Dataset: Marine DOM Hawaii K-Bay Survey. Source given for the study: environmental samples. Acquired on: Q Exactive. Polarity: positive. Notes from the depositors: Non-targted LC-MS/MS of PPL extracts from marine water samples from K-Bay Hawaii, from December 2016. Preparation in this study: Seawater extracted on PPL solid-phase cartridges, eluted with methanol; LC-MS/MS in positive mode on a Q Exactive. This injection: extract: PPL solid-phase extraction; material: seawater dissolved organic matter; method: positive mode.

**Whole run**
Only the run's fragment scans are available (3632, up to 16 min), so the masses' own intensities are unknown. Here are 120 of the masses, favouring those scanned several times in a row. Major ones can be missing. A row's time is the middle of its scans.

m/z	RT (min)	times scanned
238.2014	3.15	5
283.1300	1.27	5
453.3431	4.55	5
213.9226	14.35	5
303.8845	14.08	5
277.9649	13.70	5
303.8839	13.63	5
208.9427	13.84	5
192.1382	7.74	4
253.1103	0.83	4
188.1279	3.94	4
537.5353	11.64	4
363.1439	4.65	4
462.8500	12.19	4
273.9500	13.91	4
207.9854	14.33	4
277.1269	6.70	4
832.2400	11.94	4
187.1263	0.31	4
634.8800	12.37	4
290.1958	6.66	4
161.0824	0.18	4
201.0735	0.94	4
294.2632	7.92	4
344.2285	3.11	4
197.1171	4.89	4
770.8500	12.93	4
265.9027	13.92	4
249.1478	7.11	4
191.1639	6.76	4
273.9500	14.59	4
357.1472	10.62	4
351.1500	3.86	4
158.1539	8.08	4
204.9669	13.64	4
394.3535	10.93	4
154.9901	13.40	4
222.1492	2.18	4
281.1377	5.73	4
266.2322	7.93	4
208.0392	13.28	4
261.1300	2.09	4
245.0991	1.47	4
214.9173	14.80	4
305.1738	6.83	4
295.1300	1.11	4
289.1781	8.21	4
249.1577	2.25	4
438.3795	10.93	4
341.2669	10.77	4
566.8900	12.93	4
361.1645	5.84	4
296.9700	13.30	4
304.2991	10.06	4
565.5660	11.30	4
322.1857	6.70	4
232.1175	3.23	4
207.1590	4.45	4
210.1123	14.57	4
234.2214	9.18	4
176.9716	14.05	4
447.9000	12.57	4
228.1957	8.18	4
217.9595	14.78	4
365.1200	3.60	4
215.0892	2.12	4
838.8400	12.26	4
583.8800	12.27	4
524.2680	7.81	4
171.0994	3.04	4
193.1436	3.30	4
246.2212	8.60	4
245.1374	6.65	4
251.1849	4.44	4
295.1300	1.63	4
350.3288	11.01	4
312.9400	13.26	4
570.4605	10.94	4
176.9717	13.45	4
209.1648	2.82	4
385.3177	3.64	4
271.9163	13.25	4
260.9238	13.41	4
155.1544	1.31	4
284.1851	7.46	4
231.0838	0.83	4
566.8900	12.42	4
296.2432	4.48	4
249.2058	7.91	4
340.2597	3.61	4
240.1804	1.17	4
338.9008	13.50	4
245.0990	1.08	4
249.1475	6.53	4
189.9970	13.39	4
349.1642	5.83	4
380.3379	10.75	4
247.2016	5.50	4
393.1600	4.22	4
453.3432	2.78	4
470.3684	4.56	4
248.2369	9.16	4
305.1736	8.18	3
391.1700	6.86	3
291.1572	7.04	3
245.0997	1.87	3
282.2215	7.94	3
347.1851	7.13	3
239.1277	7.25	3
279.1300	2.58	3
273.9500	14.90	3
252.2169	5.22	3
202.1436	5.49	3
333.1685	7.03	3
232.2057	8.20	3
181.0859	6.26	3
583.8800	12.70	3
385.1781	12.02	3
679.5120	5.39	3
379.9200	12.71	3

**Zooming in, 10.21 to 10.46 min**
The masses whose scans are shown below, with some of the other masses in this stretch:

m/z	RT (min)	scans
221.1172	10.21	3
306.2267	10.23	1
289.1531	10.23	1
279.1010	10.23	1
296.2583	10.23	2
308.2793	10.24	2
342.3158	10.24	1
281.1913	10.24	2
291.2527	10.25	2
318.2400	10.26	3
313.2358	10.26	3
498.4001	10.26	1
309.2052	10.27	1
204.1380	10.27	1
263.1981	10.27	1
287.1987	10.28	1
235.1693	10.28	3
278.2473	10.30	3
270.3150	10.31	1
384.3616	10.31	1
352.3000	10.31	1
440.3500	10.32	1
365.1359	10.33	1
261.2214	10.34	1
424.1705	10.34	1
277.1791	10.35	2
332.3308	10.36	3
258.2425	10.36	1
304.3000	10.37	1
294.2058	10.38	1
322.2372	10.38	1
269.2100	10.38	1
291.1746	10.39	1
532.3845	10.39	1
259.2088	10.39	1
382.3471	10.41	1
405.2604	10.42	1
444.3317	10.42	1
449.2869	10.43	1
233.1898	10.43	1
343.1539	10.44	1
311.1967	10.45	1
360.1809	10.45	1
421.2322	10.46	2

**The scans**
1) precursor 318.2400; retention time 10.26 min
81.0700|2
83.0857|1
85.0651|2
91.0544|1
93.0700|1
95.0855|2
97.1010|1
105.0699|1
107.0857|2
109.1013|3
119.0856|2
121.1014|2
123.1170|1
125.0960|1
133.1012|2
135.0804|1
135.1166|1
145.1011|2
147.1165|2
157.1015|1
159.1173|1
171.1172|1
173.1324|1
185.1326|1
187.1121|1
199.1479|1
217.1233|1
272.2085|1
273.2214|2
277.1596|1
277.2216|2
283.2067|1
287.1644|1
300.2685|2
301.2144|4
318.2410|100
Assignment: A weak lead: FA 18:2;O amide, C18H33NO2, [M+Na]+. This ion alone may not settle the call. Estimated probability 0.50.
Peaks:
- m/z 81.0700 C6H9+
- m/z 83.0857 C6H11+
- m/z 85.0651 C5H9O+
- m/z 91.0544 C7H7+
- m/z 93.0700 C7H9+
- m/z 95.0855 C7H11+
- m/z 97.1010 C7H13+
- m/z 105.0699 C8H9+
- m/z 107.0857 C8H11+
- m/z 109.1013 C8H13+
- m/z 119.0856 C9H11+
- m/z 121.1014 C9H13+
- m/z 123.1170 C9H15+
- m/z 125.0960 C8H13O+
- m/z 133.1012 C10H13+
- m/z 135.0804 C9H11O+
- m/z 135.1166 C10H15+
- m/z 145.1011 C11H13+
- m/z 147.1165 C11H15+
- m/z 157.1015 C12H13+
- m/z 159.1173 C12H15+
- m/z 171.1172 C13H15+
- m/z 173.1324 C13H17+
- m/z 199.1479 C15H19+
- m/z 301.2144 C18H30NaO2+ (NH3 lost)
- m/z 318.2410 precursor

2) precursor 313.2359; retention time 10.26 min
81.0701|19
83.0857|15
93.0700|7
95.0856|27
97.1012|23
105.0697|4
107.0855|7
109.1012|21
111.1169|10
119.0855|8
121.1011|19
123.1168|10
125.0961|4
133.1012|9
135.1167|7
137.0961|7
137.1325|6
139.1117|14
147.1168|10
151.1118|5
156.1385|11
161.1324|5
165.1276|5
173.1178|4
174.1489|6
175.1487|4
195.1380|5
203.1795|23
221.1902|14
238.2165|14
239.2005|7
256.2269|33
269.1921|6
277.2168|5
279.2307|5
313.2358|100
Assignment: Tentative composition C18H33O4+. This scan alone may not settle the call. Estimated probability 0.70.
Peaks:
- m/z 81.0701 C6H9+
- m/z 83.0857 C6H11+
- m/z 93.0700 C7H9+
- m/z 95.0856 C7H11+
- m/z 97.1012 C7H13+
- m/z 105.0697 C8H9+
- m/z 107.0855 C8H11+
- m/z 109.1012 C8H13+
- m/z 111.1169 C8H15+
- m/z 119.0855 C9H11+
- m/z 121.1011 C9H13+
- m/z 123.1168 C9H15+
- m/z 125.0961 C8H13O+
- m/z 133.1012 C10H13+
- m/z 135.1167 C10H15+
- m/z 137.0961 C9H13O+
- m/z 137.1325 C10H17+
- m/z 139.1117 C9H15O+
- m/z 147.1168 C11H15+
- m/z 151.1118 C10H15O+
- m/z 161.1324 C12H17+
- m/z 165.1276 C11H17O+
- m/z 173.1178 C9H17O3+
- m/z 195.1380 C12H19O2+
- m/z 203.1795 C15H23+
- m/z 221.1902 C15H25O+ (C3H8O3 lost)
- m/z 239.2005 C15H27O2+ (C3H6O2 lost)
- m/z 277.2168 C18H29O2+ (2 H2O lost)
- m/z 313.2358 precursor

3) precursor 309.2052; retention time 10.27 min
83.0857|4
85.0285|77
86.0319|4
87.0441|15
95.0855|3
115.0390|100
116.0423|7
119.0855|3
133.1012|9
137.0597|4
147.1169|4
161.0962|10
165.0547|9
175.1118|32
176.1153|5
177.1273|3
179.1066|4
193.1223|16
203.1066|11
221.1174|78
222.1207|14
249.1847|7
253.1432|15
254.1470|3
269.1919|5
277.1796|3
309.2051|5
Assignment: C18H29O4+; most likely C18H28O4 as [M+H]+. No structure assigned. Estimated probability 0.83.
Peaks:
- m/z 85.0285 C4H5O2+
- m/z 87.0441 C4H7O2+
- m/z 115.0390 C5H7O3+
- m/z 133.1012 C10H13+
- m/z 137.0597 C8H9O2+
- m/z 161.0962 C11H13O+
- m/z 165.0547 C9H9O3+
- m/z 175.1118 C12H15O+
- m/z 179.1066 C11H15O2+
- m/z 193.1223 C12H17O2+
- m/z 221.1174 C13H17O3+ (C5H12O lost)
- m/z 249.1847 C16H25O2+ (C2H4O2 lost)
- m/z 253.1432 C14H21O4+ (C4H8 lost)
- m/z 309.2051 precursor

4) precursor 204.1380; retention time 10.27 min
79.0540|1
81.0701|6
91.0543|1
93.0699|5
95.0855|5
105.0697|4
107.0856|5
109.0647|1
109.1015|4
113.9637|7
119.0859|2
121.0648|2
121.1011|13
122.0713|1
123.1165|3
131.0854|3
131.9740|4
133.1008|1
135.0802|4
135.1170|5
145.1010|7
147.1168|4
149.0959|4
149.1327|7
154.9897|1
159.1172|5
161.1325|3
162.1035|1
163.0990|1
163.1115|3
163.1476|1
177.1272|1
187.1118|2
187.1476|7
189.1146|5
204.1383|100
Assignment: Tentative composition C13H18NO+. Estimated probability 0.79.
Peaks:
- m/z 79.0540 C6H7+
- m/z 81.0701 C6H9+
- m/z 91.0543 C7H7+
- m/z 93.0699 C7H9+
- m/z 95.0855 C7H11+
- m/z 105.0697 C8H9+ (C5H9NO lost)
- m/z 107.0856 C8H11+ (C5H7NO lost)
- m/z 109.0647 C7H9O+ (C6H9N lost)
- m/z 109.1015 C8H13+ (C5H5NO lost)
- m/z 119.0859 C9H11+ (C4H7NO lost)
- m/z 121.0648 C8H9O+ (C5H9N lost)
- m/z 121.1011 C9H13+ (C4H5NO lost)
- m/z 123.1165 C9H15+ (C4H3NO lost)
- m/z 131.0854 C10H11+ (C3H7NO lost)
- m/z 133.1008 C10H13+ (C3H5NO lost)
- m/z 135.0802 C9H11O+ (C4H7N lost)
- m/z 135.1170 C10H15+ (C3H3NO lost)
- m/z 145.1010 C11H13+ (C2H5NO lost)
- m/z 147.1168 C11H15+ (C2H3NO lost)
- m/z 149.0959 C10H13O+ (C3H5N lost)
- m/z 149.1327 C11H17+ (C2HNO lost)
- m/z 159.1172 C12H15+ (CH3NO lost)
- m/z 161.1325 C12H17+ (HNCO lost)
- m/z 163.0990 C10H13NO+•
- m/z 163.1115 C11H15O+ (C2H3N lost)
- m/z 177.1272 C12H17O+ (HCN lost)
- m/z 187.1118 C13H15O+ (NH3 lost)
- m/z 189.1146 C12H15NO+•
- m/z 204.1383 precursor

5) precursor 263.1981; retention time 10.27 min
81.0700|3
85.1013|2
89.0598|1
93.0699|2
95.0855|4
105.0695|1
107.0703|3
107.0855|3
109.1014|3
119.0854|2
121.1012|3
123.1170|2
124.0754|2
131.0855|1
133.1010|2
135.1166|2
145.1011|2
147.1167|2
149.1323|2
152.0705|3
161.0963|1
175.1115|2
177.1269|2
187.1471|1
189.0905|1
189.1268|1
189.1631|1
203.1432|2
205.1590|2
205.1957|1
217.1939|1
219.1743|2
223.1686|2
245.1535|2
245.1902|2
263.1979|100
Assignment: Precursor loses CH2O2 to 217.1939. Fragments with one fitting formula: 123.1170 C9H15+, 109.1014 C8H13+, 107.0703 C4H11O3+, 95.0855 C7H11+, 89.0598 C4H9O2+, 85.1013 C6H13+, 81.0700 C6H9+. Often a marker: 89.0598 (polyethylene glycol unit); isomers are possible. No formula scored well. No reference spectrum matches.

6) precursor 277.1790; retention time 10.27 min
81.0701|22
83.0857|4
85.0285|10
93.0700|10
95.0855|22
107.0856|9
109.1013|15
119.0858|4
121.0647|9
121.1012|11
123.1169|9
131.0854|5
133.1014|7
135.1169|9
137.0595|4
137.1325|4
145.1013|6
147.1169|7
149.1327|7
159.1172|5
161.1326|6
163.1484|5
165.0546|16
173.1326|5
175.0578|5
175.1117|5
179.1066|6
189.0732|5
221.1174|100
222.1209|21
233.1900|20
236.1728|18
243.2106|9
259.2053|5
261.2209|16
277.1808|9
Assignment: Tentative composition C17H25O3+. Estimated probability 0.84.
Peaks:
- m/z 81.0701 C6H9+
- m/z 83.0857 C6H11+
- m/z 85.0285 C4H5O2+
- m/z 93.0700 C7H9+
- m/z 95.0855 C7H11+
- m/z 107.0856 C8H11+
- m/z 109.1013 C8H13+
- m/z 119.0858 C9H11+
- m/z 121.0647 C8H9O+
- m/z 121.1012 C9H13+
- m/z 123.1169 C9H15+
- m/z 131.0854 C10H11+
- m/z 133.1014 C10H13+
- m/z 135.1169 C10H15+
- m/z 137.0595 C8H9O2+
- m/z 137.1325 C10H17+
- m/z 145.1013 C11H13+
- m/z 147.1169 C11H15+
- m/z 149.1327 C11H17+
- m/z 159.1172 C12H15+
- m/z 161.1326 C12H17+
- m/z 163.1484 C12H19+
- m/z 165.0546 C9H9O3+
- m/z 173.1326 C13H17+
- m/z 175.1117 C12H15O+
- m/z 179.1066 C11H15O2+ (C6H10O lost)
- m/z 221.1174 C13H17O3+ (C4H8 lost)
- m/z 233.1900 C16H25O+ (CO2 lost)
- m/z 277.1808 precursor
Possible structures for C17H24O3 [M+H]+ (probability):
- CC(=O)OC1OC=CC12CC1C=C(C)CCC1C2(C)C (0.15)
- C=CCC(C(=O)O)C(=O)C=CC1C(C)=CCCC1(C)C (0.04)
- 3-trideca-2,4,10-trienyloxolane-2,5-dione, CCC=CCCCCC=CC=CCC1CC(=O)OC1=O (0.04)
- C=CCOC(=O)C1(C)C(=O)CCC2(C)C(=C)CCCC21 (0.04)
- none of these (0.73)

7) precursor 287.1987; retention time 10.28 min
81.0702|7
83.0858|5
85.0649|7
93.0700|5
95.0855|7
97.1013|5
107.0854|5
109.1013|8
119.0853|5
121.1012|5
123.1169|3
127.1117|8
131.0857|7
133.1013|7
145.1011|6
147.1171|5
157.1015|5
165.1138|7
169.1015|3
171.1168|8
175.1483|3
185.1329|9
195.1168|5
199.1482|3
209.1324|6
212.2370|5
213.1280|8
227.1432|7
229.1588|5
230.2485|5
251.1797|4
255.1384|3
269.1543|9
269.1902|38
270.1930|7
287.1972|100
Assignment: Ranked ion formulas (unconfirmed): C19H27O2+, score 0.88. Under C19H27O2+: assigned product ions: 269.1902 C19H25O+, 251.1797 C19H23+, 229.1588 C16H21O+, 227.1432 C16H19O+, 213.1280 C15H17O+, 209.1324 C16H17+, 199.1482 C15H19+, 185.1329 C14H17+, 175.1483 C13H19+, 171.1168 C13H15+, 169.1015 C13H13+, 157.1015 C12H13+, 147.1171 C11H15+, 145.1011 C11H13+, 133.1013 C10H13+, 131.0857 C10H11+, 127.1117 C8H15O+, 123.1169 C9H15+, 121.1012 C9H13+, 119.0853 C9H11+, 109.1013 C8H13+, 107.0854 C8H11+, 97.1013 C7H13+, 95.0855 C7H11+, 93.0700 C7H9+, 85.0649 C5H9O+, 83.0858 C6H11+, 81.0702 C6H9+. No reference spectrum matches. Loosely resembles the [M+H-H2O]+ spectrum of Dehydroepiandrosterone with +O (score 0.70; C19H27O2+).

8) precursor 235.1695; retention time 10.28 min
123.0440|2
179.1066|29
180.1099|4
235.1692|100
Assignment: [M+H]+ of C15H22O2, probably 3,5-Ditert-butyl-4-hydroxybenzaldehyde, CC(C)(C)c1cc(C=O)cc(C(C)(C)C)c1O. Estimated probability 0.82.
Peaks:
- m/z 123.0440 C7H7O2+
- m/z 179.1066 C11H15O2+ (piece *c1cc(C=O)cc(C(C)(C)C)c1O)
- m/z 235.1692 precursor
Possible structures for C15H22O2 [M+H]+ (probability):
- 3,5-Ditert-butyl-4-hydroxybenzaldehyde, CC(C)(C)c1cc(C=O)cc(C(C)(C)C)c1O (0.82)
- 3,5-Di-tert-butylsalicylaldehyde, CC(C)(C)c1cc(C=O)c(O)c(C(C)(C)C)c1 (0.05)
- none of these (0.13)

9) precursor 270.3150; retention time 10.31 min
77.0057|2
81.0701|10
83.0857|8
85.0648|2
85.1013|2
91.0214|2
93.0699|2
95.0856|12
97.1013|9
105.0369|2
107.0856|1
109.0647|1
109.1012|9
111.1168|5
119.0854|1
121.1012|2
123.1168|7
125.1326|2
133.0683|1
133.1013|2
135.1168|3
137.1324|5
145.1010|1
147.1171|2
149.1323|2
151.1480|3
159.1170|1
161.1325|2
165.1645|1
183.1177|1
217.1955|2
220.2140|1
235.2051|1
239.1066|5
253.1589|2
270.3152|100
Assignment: The ion is C18H40N+.

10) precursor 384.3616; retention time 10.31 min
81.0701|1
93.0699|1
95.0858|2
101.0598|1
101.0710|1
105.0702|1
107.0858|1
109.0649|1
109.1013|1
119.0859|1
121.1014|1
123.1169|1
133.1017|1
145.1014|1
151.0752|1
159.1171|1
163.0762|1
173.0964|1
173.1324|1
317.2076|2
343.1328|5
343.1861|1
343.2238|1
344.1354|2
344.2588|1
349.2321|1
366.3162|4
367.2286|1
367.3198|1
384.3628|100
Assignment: Fragments with one fitting formula: 173.1324 C13H17+, 159.1171 C12H15+, 145.1014 C11H13+, 133.1017 C10H13+, 123.1169 C9H15+, 121.1014 C9H13+, 119.0859 C9H11+, 109.1013 C8H13+, 107.0858 C8H11+, 105.0702 C8H9+, 101.0710 C4H9N2O+, 95.0858 C7H11+, 93.0699 C7H9+, 81.0701 C6H9+. No formula scored well. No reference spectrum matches.

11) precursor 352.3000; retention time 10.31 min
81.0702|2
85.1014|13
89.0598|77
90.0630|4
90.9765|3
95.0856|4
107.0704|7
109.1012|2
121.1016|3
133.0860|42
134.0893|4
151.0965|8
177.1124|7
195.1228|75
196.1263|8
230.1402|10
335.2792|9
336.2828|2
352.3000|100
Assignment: Fragments with one fitting formula: 107.0704 C4H11O3+, 95.0856 C7H11+, 89.0598 C4H9O2+, 85.1014 C6H13+. Often a marker: 89.0598 (polyethylene glycol unit); isomers are possible. No formula scored well. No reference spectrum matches.

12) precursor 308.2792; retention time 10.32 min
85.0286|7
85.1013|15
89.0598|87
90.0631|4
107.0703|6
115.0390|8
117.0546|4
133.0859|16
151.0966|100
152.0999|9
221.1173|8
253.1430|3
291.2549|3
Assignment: Tentatively 2-[2-(2-decoxyethoxy)ethoxy]ethanol, CCCCCCCCCCOCCOCCOCCO or a related isomer (C16H34O4, [M+NH4]+). Estimated probability 0.54.
Peaks:
- m/z 85.0286 C4H5O2+
- m/z 85.1013 C6H13+
- m/z 107.0703 C4H11O3+
- m/z 151.0966 C6H15O4+

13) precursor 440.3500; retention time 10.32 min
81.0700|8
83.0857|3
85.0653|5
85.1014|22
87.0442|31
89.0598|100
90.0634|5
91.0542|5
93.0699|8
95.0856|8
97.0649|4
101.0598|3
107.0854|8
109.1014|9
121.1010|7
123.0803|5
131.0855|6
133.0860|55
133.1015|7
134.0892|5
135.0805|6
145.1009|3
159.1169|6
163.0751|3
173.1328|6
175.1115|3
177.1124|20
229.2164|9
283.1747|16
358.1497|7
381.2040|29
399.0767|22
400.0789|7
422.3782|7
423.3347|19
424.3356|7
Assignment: Fragments with one fitting formula: 173.1328 C13H17+, 159.1169 C12H15+, 133.1015 C10H13+, 131.0855 C10H11+, 121.1010 C9H13+, 109.1014 C8H13+, 107.0854 C8H11+, 95.0856 C7H11+, 93.0699 C7H9+, 91.0542 C7H7+, 89.0598 C4H9O2+, 87.0442 C4H7O2+, 85.1014 C6H13+, 85.0653 C5H9O+, 81.0700 C6H9+. Often a marker: 89.0598 (polyethylene glycol unit); isomers are possible. No formula scored well. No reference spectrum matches.

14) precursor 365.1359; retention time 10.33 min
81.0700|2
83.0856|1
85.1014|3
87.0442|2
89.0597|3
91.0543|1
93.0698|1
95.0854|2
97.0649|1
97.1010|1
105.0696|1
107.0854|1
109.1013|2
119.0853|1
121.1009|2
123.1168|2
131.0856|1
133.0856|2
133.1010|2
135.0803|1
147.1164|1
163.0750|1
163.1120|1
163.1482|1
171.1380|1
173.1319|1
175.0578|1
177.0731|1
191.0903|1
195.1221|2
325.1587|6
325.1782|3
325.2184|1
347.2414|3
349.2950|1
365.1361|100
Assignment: Fragments with one fitting formula: 163.1482 C12H19+, 147.1164 C11H15+, 133.1010 C10H13+, 131.0856 C10H11+, 123.1168 C9H15+, 121.1009 C9H13+, 119.0853 C9H11+, 109.1013 C8H13+, 107.0854 C8H11+, 105.0696 C8H9+, 97.1010 C7H13+, 95.0854 C7H11+, 93.0698 C7H9+, 91.0543 C7H7+, 89.0597 C4H9O2+, 87.0442 C4H7O2+, 85.1014 C6H13+, 83.0856 C6H11+, 81.0700 C6H9+. Often a marker: 89.0597 (polyethylene glycol unit); isomers are possible. No formula scored well. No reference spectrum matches.

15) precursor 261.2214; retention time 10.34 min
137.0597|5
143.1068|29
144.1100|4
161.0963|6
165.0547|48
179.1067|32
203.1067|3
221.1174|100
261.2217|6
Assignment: Tentative composition C18H29O+. This ion alone may not settle the call. Some main peaks are unassigned, so the spectrum may be mixed.

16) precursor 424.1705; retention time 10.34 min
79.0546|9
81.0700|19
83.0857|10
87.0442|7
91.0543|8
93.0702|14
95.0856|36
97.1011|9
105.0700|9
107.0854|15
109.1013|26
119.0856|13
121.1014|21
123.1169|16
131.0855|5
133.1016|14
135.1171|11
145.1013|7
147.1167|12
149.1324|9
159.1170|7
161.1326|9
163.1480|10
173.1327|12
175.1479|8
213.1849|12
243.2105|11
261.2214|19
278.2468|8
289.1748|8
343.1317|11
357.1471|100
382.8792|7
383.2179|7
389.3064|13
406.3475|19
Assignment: Fragments with one fitting formula: 173.1327 C13H17+, 163.1480 C12H19+, 161.1326 C12H17+, 159.1170 C12H15+, 149.1324 C11H17+, 147.1167 C11H15+, 145.1013 C11H13+, 135.1171 C10H15+, 133.1016 C10H13+, 123.1169 C9H15+, 121.1014 C9H13+, 119.0856 C9H11+, 109.1013 C8H13+, 107.0854 C8H11+, 105.0700 C8H9+, 97.1011 C7H13+, 95.0856 C7H11+, 93.0702 C7H9+, 91.0543 C7H7+, 87.0442 C4H7O2+, 83.0857 C6H11+, 81.0700 C6H9+, 79.0546 C6H7+. No formula scored well. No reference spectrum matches.

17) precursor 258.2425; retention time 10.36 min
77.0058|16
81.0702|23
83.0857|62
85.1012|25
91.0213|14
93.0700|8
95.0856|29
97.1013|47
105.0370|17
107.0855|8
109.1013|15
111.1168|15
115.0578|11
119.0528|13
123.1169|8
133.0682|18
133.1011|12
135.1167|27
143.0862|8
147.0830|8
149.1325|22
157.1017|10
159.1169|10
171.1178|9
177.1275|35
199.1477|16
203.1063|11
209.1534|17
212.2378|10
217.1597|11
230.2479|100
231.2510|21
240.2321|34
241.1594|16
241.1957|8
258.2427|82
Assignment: C15H32NO2+; most likely C15H31NO2 as [M+H]+. No structure assigned. Estimated probability 0.80.
Peaks:
- m/z 81.0702 C6H9+
- m/z 83.0857 C6H11+
- m/z 85.1012 C6H13+
- m/z 93.0700 C7H9+
- m/z 95.0856 C7H11+
- m/z 97.1013 C7H13+
- m/z 107.0855 C8H11+
- m/z 109.1013 C8H13+
- m/z 111.1168 C8H15+
- m/z 123.1169 C9H15+
- m/z 133.1011 C10H13+
- m/z 135.1167 C10H15+
- m/z 212.2378 C14H30N+ (CH2O2 lost)
- m/z 230.2479 C14H32NO+ (CO lost)
- m/z 240.2321 C15H30NO+ (H2O lost)
- m/z 258.2427 precursor

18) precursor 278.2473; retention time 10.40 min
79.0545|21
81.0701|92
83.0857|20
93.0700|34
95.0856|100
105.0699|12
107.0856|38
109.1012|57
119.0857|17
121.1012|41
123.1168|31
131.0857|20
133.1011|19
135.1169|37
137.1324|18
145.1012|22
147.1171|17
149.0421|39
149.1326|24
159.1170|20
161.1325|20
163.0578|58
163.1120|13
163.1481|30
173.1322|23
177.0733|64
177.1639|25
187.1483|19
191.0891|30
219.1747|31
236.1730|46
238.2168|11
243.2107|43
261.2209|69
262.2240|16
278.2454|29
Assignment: Comes out with scan 1, and the two masses fit one molecule, C18H33NO2, as [M+Na]+ there and [M+H-H2O]+ here. Without that clue: A weak lead: FA 18:3 amide, C18H31NO, [M+H]+. Estimated probability 0.66.
Peaks:
- m/z 79.0545 C6H7+
- m/z 81.0701 C6H9+
- m/z 83.0857 C6H11+
- m/z 93.0700 C7H9+
- m/z 95.0856 C7H11+
- m/z 105.0699 C8H9+
- m/z 107.0856 C8H11+
- m/z 109.1012 C8H13+
- m/z 119.0857 C9H11+
- m/z 121.1012 C9H13+
- m/z 123.1168 C9H15+
- m/z 131.0857 C10H11+
- m/z 133.1011 C10H13+
- m/z 135.1169 C10H15+
- m/z 137.1324 C10H17+
- m/z 145.1012 C11H13+
- m/z 147.1171 C11H15+
- m/z 149.1326 C11H17+
- m/z 161.1325 C12H17+
- m/z 163.1120 C11H15O+
- m/z 163.1481 C12H19+
- m/z 177.1639 C13H21+
- m/z 219.1747 C15H23O+ (C3H9N lost)
- m/z 238.2168 C15H28NO+ (C3H4 lost)
- m/z 243.2107 C18H27+ (H2O + NH3 lost)
- m/z 261.2209 C18H29O+ (NH3 lost)
- m/z 278.2454 precursor

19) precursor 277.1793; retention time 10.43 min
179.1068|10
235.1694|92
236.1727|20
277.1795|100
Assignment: C17H25O3+; most likely C17H24O3 as [M+H]+. No structure assigned. Estimated probability 0.73.
Peaks:
- m/z 179.1068 C11H15O2+ (C6H10O lost)
- m/z 235.1694 C15H23O2+ (C2H2O lost)
- m/z 277.1795 precursor
Possible structures for C17H24O3 [M+H]+ (probability):
- (3,6-ditert-butyl-2-formylphenyl) acetate, CC(=O)Oc1c(C(C)(C)C)ccc(C(C)(C)C)c1C=O (0.09)
- (2,6-ditert-butyl-4-formylphenyl) acetate, CC(=O)Oc1c(C(C)(C)C)cc(C=O)cc1C(C)(C)C (0.04)
- CC(=O)OC=C1C=C(C(C)(C)C)C(=O)C(C(C)(C)C)=C1 (0.03)
- none of these (0.84)

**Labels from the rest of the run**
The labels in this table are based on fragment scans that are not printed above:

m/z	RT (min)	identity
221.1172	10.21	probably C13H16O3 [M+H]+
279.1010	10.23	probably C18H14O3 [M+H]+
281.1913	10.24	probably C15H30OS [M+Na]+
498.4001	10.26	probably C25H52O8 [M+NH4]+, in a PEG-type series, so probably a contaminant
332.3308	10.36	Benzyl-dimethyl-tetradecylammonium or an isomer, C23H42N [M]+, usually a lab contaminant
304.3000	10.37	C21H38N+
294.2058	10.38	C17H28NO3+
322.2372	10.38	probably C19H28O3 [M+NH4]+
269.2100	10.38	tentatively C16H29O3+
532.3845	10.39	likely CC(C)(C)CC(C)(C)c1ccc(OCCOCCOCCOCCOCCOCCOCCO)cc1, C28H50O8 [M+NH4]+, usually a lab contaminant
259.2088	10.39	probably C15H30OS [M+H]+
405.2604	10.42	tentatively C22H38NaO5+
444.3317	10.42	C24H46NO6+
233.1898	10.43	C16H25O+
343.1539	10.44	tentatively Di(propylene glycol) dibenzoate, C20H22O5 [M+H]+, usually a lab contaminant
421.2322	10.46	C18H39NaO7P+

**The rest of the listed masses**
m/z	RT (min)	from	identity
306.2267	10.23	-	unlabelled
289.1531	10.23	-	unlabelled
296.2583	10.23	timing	probably [M+H]+ of the molecule that gives 318.2400 (tentatively FA 18:2;O amide)
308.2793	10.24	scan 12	tentatively 2-[2-(2-decoxyethoxy)ethoxy]ethanol or an isomer, C16H34O4 [M+NH4]+, usually a lab contaminant
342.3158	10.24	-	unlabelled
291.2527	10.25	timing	probably [M+H]+ of the molecule that gives 308.2793 (tentatively 2-[2-(2-decoxyethoxy)ethoxy]ethanol or an isomer), usually a lab contaminant
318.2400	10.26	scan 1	tentatively FA 18:2;O amide, C18H33NO2 [M+Na]+
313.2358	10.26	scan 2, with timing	tentatively C18H33O4+, though it may just be [M+Na]+ of the molecule that gives 308.2793 (tentatively 2-[2-(2-decoxyethoxy)ethoxy]ethanol or an isomer), usually a lab contaminant
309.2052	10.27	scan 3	probably C18H28O4 [M+H]+
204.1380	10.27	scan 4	tentatively C13H18NO+
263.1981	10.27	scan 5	unlabelled
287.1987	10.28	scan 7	unlabelled
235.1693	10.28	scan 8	likely 3,5-Ditert-butyl-4-hydroxybenzaldehyde, C15H22O2 [M+H]+, usually a lab contaminant
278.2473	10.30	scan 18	tentatively FA 18:3 amide, C18H31NO [M+H]+
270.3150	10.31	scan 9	probably C18H40N+
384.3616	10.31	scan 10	unlabelled
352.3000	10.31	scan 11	unlabelled
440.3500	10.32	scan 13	unlabelled
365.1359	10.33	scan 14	unlabelled
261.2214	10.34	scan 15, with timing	probably [M+H-NH3]+ of the molecule that gives 278.2473 (tentatively FA 18:3 amide)
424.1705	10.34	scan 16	unlabelled
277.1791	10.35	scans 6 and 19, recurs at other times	probably C17H24O3 [M+H]+ (perhaps background, or a peak's tail)
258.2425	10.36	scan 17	probably C15H31NO2 [M+H]+
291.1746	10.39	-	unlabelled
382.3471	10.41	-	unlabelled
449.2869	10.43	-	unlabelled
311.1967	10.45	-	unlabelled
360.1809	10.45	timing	probably [M+NH4]+ of the molecule that gives 343.1539 (tentatively Di(propylene glycol) dibenzoate), usually a lab contaminant

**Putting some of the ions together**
- At 10.24 min, 2 masses probably come from one molecule, tentatively 2-[2-(2-decoxyethoxy)ethoxy]ethanol or an isomer (C16H34O4), usually a lab contaminant: 308.2793 [M+NH4]+ and 291.2527 [M+H]+.
- At 10.26 min, 2 masses probably come from one molecule, tentatively FA 18:2;O amide (C18H33NO2): 318.2400 [M+Na]+ and 296.2583 [M+H]+.
- At 10.30 min, 2 masses probably come from one molecule, tentatively FA 18:3 amide (C18H31NO): 278.2473 [M+H]+ and 261.2214 [M+H-NH3]+.
- At 10.44 min, 2 masses probably come from one molecule, tentatively Di(propylene glycol) dibenzoate (C20H22O5), usually a lab contaminant: 343.1539 [M+H]+ and 360.1809 [M+NH4]+.